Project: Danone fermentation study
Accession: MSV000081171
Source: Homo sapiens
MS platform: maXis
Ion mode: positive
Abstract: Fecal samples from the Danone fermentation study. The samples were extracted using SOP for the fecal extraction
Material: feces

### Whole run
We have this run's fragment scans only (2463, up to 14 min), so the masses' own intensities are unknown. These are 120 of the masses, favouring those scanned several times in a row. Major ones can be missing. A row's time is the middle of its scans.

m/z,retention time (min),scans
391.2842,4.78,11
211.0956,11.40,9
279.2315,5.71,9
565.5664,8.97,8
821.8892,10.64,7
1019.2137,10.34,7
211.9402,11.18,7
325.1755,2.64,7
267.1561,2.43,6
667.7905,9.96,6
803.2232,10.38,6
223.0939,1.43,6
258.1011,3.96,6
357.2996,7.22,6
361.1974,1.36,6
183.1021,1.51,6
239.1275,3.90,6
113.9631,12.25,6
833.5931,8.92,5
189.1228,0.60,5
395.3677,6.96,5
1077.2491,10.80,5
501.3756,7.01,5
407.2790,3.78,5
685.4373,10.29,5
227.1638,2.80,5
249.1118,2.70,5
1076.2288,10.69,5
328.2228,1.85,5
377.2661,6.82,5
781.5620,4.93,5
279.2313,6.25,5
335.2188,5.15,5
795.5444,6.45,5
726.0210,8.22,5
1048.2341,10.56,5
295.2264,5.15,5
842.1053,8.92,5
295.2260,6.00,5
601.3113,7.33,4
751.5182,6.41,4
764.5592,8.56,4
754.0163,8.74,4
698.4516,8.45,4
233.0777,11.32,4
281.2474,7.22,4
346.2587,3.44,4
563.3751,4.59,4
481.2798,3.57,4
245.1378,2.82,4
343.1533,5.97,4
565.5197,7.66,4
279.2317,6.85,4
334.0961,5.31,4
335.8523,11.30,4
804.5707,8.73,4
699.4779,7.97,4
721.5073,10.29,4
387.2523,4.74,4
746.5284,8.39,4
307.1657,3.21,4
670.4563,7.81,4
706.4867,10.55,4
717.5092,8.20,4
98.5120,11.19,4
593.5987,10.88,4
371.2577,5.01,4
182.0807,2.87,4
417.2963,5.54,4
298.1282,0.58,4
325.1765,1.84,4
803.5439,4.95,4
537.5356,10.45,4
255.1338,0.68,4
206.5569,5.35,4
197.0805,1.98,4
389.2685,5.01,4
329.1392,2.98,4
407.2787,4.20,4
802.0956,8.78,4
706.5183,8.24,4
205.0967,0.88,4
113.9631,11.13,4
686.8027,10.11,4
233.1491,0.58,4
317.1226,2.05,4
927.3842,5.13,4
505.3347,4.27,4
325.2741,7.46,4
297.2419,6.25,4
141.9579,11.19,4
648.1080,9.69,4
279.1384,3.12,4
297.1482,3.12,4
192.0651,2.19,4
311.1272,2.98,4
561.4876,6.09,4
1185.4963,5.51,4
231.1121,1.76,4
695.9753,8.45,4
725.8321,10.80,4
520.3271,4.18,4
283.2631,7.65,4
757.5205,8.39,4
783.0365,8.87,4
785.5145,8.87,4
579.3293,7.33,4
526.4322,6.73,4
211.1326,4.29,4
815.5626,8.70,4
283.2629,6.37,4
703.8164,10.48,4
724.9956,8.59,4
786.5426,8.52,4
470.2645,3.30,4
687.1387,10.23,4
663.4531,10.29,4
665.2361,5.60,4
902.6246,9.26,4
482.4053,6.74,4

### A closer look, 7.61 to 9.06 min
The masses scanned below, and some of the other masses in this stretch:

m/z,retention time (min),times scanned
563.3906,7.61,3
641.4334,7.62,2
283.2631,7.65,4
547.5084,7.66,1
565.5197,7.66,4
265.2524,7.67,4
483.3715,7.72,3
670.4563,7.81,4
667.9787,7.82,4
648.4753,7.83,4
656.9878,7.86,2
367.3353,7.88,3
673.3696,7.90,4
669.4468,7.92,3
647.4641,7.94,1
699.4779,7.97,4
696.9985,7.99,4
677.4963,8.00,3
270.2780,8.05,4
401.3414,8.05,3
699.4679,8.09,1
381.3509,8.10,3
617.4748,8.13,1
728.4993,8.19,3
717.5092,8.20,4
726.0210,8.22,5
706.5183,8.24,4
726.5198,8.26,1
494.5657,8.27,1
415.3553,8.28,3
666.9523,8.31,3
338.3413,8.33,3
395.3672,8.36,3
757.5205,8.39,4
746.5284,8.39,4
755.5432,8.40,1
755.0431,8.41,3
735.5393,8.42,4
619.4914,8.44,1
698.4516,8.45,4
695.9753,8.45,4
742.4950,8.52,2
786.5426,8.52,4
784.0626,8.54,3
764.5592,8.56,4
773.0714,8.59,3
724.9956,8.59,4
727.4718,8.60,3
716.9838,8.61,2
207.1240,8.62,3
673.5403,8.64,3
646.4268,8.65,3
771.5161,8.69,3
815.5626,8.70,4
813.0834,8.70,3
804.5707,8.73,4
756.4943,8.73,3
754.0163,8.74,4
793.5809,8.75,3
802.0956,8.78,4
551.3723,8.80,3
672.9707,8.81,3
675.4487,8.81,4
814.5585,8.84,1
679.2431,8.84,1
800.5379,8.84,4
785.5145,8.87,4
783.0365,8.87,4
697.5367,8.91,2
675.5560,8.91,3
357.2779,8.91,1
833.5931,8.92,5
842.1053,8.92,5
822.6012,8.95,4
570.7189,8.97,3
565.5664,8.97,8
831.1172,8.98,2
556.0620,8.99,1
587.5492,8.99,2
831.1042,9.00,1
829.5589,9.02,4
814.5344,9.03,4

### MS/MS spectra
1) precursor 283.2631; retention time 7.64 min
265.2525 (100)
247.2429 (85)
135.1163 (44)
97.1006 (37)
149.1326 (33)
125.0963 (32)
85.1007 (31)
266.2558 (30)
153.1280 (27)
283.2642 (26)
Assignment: Composition C18H35O2+; not identified further.
Peak assignments: m/z 85.1007 C6H13+; m/z 97.1006 C7H13+; m/z 125.0963 C8H13O+; m/z 135.1163 C10H15+; m/z 149.1326 C11H17+; m/z 265.2525 C18H33O+ (H2O lost); m/z 283.2642 precursor

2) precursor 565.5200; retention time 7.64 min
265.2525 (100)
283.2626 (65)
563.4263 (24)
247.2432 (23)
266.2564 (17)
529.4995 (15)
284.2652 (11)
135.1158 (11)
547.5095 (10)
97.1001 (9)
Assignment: Composition C36H69O4+; not identified further.
Peak assignments: m/z 97.1001 C7H13+; m/z 135.1158 C10H15+; m/z 265.2525 C18H33O+; m/z 283.2626 C18H35O2+; m/z 547.5095 C36H67O3+ (H2O lost)

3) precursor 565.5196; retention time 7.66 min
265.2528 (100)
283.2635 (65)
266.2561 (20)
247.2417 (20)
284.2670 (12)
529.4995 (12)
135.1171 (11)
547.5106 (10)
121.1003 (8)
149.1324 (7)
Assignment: Composition C36H69O4+; not identified further.
Peak assignments: m/z 121.1003 C9H13+; m/z 135.1171 C10H15+; m/z 149.1324 C11H17+; m/z 247.2417 C18H31+; m/z 265.2528 C18H33O+; m/z 283.2635 C18H35O2+

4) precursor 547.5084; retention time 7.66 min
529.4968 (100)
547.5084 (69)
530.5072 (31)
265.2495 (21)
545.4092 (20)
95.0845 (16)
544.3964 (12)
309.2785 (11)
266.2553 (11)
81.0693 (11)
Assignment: Ion formula probably C36H67O3+.
Peak assignments: m/z 81.0693 C6H9+; m/z 95.0845 C7H11+; m/z 309.2785 C20H37O2+; m/z 529.4968 C36H65O2+ (H2O lost); m/z 547.5084 precursor

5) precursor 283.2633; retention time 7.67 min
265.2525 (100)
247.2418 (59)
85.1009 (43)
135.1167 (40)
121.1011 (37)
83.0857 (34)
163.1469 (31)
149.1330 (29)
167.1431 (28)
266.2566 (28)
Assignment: Composition C18H35O2+; not identified further.
Peak assignments: m/z 83.0857 C6H11+; m/z 85.1009 C6H13+; m/z 121.1011 C9H13+; m/z 135.1167 C10H15+; m/z 149.1330 C11H17+; m/z 167.1431 C11H19O+; m/z 247.2418 C18H31+ (2 H2O lost); m/z 265.2525 C18H33O+ (H2O lost)

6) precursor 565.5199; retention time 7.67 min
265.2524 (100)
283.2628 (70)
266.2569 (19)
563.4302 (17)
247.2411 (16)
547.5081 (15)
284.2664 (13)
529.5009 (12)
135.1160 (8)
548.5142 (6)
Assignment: Composition C36H69O4+; not identified further.
Peak assignments: m/z 135.1160 C10H15+; m/z 247.2411 C18H31+; m/z 265.2524 C18H33O+; m/z 283.2628 C18H35O2+; m/z 547.5081 C36H67O3+ (H2O lost)

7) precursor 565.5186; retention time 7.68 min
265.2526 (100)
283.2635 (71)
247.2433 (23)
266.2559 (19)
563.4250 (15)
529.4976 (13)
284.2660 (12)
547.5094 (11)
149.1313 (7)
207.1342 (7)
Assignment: Composition C36H69O4+; not identified further.
Peak assignments: m/z 149.1313 C11H17+; m/z 265.2526 C18H33O+; m/z 283.2635 C18H35O2+; m/z 529.4976 C36H65O2+ (2 H2O lost); m/z 547.5094 C36H67O3+ (H2O lost)

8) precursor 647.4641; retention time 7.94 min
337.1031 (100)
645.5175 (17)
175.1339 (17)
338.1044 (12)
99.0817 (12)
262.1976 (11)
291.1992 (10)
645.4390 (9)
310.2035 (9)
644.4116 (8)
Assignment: Formula: undetermined. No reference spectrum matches.

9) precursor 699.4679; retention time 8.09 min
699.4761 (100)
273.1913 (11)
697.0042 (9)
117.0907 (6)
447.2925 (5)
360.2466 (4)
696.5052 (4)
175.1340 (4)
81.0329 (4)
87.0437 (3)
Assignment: Low-mass fragments fit 117.0907 C6H13O2+, 87.0437 C4H7O2+. Formula: undetermined. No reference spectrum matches.

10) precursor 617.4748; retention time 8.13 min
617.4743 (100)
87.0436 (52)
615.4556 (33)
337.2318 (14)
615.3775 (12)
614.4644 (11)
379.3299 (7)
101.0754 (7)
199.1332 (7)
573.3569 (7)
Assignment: Ion formula probably C36H66NaO6+. This ion alone may not settle the call.

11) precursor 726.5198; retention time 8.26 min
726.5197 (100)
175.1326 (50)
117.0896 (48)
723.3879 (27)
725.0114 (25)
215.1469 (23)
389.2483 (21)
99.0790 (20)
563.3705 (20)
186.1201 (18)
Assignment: Formula: undetermined. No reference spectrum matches.

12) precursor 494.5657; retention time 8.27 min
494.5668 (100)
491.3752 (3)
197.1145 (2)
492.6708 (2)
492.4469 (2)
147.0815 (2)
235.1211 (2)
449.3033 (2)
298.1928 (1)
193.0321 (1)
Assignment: Ion formula probably C34H72N+. This scan alone may not settle the call.

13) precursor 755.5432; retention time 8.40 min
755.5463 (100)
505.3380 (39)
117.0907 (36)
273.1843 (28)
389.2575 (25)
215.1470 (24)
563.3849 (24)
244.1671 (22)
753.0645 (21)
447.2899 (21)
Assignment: Low-mass fragments fit 117.0907 C6H13O2+. Formula: undetermined. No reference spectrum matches.

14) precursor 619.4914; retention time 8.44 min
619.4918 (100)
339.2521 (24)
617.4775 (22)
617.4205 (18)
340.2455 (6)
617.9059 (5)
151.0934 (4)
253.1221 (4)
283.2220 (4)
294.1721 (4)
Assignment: Ion formula probably C38H67O6+.

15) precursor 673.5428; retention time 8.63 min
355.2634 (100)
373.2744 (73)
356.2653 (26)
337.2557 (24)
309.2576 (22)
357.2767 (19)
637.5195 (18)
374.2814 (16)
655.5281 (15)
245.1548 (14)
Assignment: Likely formula C42H72O6 ([M+H]+, ion C42H73O6+).
Peak assignments: m/z 309.2576 C23H33+; m/z 337.2557 C17H37O6+; m/z 355.2634 C24H35O2+; m/z 357.2767 C24H37O2+; m/z 373.2744 C24H37O3+; m/z 374.2814 C24H38O3+•; m/z 637.5195 C42H69O4+ (2 H2O lost); m/z 655.5281 C42H71O5+ (H2O lost)

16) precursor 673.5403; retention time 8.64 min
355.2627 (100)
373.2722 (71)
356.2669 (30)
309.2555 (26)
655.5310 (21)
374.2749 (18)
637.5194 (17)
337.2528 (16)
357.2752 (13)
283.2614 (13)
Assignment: Likely formula C42H72O6 ([M+H]+, ion C42H73O6+).
Peak assignments: m/z 283.2614 C18H35O2+; m/z 309.2555 C23H33+; m/z 337.2528 C24H33O+; m/z 355.2627 C24H35O2+; m/z 373.2722 C24H37O3+; m/z 637.5194 C42H69O4+ (2 H2O lost); m/z 655.5310 C42H71O5+ (H2O lost)

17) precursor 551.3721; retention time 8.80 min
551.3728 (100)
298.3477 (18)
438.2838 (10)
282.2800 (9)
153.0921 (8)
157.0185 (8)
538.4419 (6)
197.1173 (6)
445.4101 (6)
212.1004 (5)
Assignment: Formula: undetermined. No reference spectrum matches.

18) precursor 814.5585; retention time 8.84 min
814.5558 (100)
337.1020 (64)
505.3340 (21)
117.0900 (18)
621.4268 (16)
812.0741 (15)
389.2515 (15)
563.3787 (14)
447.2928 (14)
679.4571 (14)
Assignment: Ion formula probably C42H82NNaO10P+. This scan alone may not settle the call.

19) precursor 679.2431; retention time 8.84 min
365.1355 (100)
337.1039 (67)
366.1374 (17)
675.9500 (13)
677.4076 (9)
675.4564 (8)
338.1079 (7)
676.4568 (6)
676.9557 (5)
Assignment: Tentative formulas, best first: C23H44N4O17P+, score 0.13. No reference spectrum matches.

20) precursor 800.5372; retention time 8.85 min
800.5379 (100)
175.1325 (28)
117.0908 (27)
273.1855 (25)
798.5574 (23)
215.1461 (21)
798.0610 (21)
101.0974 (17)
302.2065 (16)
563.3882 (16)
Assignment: Low-mass fragments fit 117.0908 C6H13O2+. Formula: undetermined. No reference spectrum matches.

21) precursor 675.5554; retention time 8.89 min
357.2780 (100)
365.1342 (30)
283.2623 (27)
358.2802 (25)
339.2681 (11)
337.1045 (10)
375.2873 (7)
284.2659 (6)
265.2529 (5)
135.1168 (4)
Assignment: Ion formula probably C42H75O6+.
Ranked candidates for C42H74O6 [M+H]+: CCCCCCC(O)CCCCCCCCCCC(=O)OC1CCC2(C)C(CCC3C2CC(O)C2(C)C(C(C)CCC(=O)O)CCC32)C1 (in silico) 0.07; CCCCCCC(O)CCCCCCCCCCC(=O)OC1CCC2(C)C(C1)CC(O)C1C2CCC2(C)C(C(C)CCC(=O)O)CCC12 (in silico) 0.04; something else 0.89
Peak assignments: m/z 135.1168 C10H15+; m/z 265.2529 C18H33O+; m/z 283.2623 C18H35O2+; m/z 339.2681 C24H35O+; m/z 357.2780 C24H37O2+; m/z 375.2873 C24H39O3+

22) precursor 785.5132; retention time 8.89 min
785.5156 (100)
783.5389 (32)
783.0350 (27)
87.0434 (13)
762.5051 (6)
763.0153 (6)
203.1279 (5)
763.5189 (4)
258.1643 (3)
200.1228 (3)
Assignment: Low-mass fragments fit 87.0434 C4H7O2+. Formula: undetermined. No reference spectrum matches.

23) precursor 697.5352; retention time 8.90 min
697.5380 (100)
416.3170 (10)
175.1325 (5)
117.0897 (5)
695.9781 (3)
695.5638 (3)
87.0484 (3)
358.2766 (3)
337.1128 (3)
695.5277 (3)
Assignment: Ion formula probably C42H74NaO6+. This ion alone may not settle the call.

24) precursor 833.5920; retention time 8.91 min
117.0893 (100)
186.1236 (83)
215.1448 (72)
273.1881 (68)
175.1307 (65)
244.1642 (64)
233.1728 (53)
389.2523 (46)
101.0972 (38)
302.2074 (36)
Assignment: Formula: undetermined. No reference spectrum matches.

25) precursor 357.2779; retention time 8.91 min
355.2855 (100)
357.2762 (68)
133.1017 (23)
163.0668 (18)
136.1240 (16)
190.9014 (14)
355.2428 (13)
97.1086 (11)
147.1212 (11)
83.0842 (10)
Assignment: Composition C24H37O2+; not identified further. This scan alone may not settle the call. Much of the strong signal is not assigned to this ion.

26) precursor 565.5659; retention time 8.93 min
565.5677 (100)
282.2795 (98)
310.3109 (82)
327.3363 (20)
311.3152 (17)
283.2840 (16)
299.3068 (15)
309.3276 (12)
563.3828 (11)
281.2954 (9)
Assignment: [M+H]+ of C36H72N2O2; probably N-[2-(hexadecanoylamino)ethyl]octadecanamide, CCCCCCCCCCCCCCCCCC(=O)NCCNC(=O)CCCCCCCCCCCCCCC or a near isomer. Likely class: Fatty Acyls. This scan alone may not settle the call.
Peak assignments: m/z 281.2954 C18H37N2+; m/z 282.2795 C18H36NO+; m/z 310.3109 C20H40NO+; m/z 327.3363 C20H43N2O+; m/z 565.5677 precursor

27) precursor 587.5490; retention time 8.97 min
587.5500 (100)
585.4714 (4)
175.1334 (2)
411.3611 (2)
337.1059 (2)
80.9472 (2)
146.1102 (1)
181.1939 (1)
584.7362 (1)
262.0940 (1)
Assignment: Appears at about the same time as scan 26, and the two masses fit one molecule, C36H72N2O2, as [M+H]+ there and [M+Na]+ here. So this ion is probably C36H72N2NaO2+.

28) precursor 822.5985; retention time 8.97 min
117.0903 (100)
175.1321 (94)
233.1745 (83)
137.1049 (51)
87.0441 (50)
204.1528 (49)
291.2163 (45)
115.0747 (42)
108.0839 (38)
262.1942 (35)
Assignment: Low-mass fragments fit 87.0441 C4H7O2+. Formula: undetermined. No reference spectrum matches.

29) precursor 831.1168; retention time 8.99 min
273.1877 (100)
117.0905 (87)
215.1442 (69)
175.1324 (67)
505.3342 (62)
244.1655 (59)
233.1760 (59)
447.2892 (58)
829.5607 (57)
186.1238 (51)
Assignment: Formula: undetermined. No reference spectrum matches.

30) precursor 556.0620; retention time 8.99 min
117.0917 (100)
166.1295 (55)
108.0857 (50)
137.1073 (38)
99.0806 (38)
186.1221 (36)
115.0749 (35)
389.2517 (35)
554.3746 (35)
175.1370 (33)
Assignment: Low-mass fragments fit 137.1073 C8H13N2+, 99.0806 C6H11O+. Formula: undetermined. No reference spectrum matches.

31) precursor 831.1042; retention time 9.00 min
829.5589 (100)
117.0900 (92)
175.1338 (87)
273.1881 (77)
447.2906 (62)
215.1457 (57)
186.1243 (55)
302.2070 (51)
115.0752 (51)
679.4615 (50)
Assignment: Low-mass fragments fit 115.0752 C6H11O2+. Formula: undetermined. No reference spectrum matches.

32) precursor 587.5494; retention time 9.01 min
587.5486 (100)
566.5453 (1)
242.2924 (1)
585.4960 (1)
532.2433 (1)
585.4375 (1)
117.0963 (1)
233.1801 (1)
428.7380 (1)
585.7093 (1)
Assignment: Comes out with scan 26, and together they fit one molecule, C36H72N2O2, as [M+H]+ there and [M+Na]+ here. So this ion is probably C36H72N2NaO2+.

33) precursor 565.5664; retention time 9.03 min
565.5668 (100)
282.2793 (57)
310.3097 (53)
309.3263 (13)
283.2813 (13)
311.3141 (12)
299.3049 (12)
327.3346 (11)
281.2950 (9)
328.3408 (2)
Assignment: [M+H]+ of C36H72N2O2; probably N-[2-(hexadecanoylamino)ethyl]octadecanamide, CCCCCCCCCCCCCCCCCC(=O)NCCNC(=O)CCCCCCCCCCCCCCC or a near isomer.
Peak assignments: m/z 281.2950 C18H37N2+; m/z 282.2793 C18H36NO+; m/z 299.3049 C18H39N2O+; m/z 309.3263 C20H41N2+; m/z 310.3097 C20H40NO+; m/z 327.3346 C20H43N2O+; m/z 565.5668 precursor

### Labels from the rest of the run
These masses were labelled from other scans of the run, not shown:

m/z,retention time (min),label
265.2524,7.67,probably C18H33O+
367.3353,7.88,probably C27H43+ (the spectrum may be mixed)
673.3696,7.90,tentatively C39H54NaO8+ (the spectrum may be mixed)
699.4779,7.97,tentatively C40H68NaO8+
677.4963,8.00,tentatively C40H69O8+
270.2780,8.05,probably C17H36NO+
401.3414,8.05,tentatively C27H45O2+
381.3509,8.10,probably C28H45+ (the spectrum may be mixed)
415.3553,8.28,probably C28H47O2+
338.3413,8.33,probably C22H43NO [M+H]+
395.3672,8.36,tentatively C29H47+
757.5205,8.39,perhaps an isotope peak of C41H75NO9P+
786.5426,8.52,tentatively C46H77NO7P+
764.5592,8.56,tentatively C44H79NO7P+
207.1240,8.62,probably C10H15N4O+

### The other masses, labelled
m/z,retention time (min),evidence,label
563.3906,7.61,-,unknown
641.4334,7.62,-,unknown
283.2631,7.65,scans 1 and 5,C18H35O2+
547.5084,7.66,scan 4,tentatively C36H67O3+
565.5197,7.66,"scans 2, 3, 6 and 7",C36H69O4+
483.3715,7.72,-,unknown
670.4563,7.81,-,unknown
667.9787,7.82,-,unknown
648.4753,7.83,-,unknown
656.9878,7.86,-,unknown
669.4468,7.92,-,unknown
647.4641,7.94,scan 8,unknown
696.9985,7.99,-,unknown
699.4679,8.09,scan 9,unknown
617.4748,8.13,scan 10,tentatively C36H66NaO6+
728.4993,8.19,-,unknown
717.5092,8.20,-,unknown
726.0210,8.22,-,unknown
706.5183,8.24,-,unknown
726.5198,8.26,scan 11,unknown
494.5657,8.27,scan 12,tentatively C34H72N+
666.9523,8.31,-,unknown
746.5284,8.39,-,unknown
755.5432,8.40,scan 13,unknown
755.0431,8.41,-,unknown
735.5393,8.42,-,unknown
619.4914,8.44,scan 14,tentatively C38H67O6+
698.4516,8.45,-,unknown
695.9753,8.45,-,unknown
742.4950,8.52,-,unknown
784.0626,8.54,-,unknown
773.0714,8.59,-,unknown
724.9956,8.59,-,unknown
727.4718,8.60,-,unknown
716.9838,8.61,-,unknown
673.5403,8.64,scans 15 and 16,probably C42H72O6 [M+H]+
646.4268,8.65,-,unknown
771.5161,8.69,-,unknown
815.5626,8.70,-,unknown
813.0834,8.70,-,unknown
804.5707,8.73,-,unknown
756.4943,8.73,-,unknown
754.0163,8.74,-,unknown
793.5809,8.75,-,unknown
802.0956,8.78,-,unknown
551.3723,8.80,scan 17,unknown
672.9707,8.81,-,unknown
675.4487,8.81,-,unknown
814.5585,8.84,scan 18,tentatively C42H82NNaO10P+
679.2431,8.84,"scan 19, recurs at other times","unknown (perhaps background, or a peak's tail)"
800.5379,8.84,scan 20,unknown
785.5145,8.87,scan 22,unknown
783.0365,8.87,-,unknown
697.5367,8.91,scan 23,tentatively C42H74NaO6+
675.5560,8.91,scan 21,tentatively C42H75O6+
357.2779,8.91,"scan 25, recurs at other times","probably C24H37O2+ (the spectrum may be mixed) (perhaps background, or a peak's tail)"
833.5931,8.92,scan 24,unknown
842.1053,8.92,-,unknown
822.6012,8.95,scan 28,unknown
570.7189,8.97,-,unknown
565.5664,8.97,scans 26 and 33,"likely N-[2-(hexadecanoylamino)ethyl]octadecanamide or an isomer, C36H72N2O2 [M+H]+, usually a lab contaminant"
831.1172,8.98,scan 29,unknown
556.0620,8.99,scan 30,unknown
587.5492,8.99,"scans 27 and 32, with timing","probably [M+Na]+ of the molecule that gives 565.5664 (likely N-[2-(hexadecanoylamino)ethyl]octadecanamide or an isomer), usually a lab contaminant"
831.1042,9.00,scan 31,unknown
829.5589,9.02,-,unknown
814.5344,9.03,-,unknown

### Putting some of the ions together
- At 8.97 min, 2 masses probably come from one molecule, likely N-[2-(hexadecanoylamino)ethyl]octadecanamide or an isomer (C36H72N2O2), usually a lab contaminant: 565.5664 [M+H]+ and 587.5492 [M+Na]+.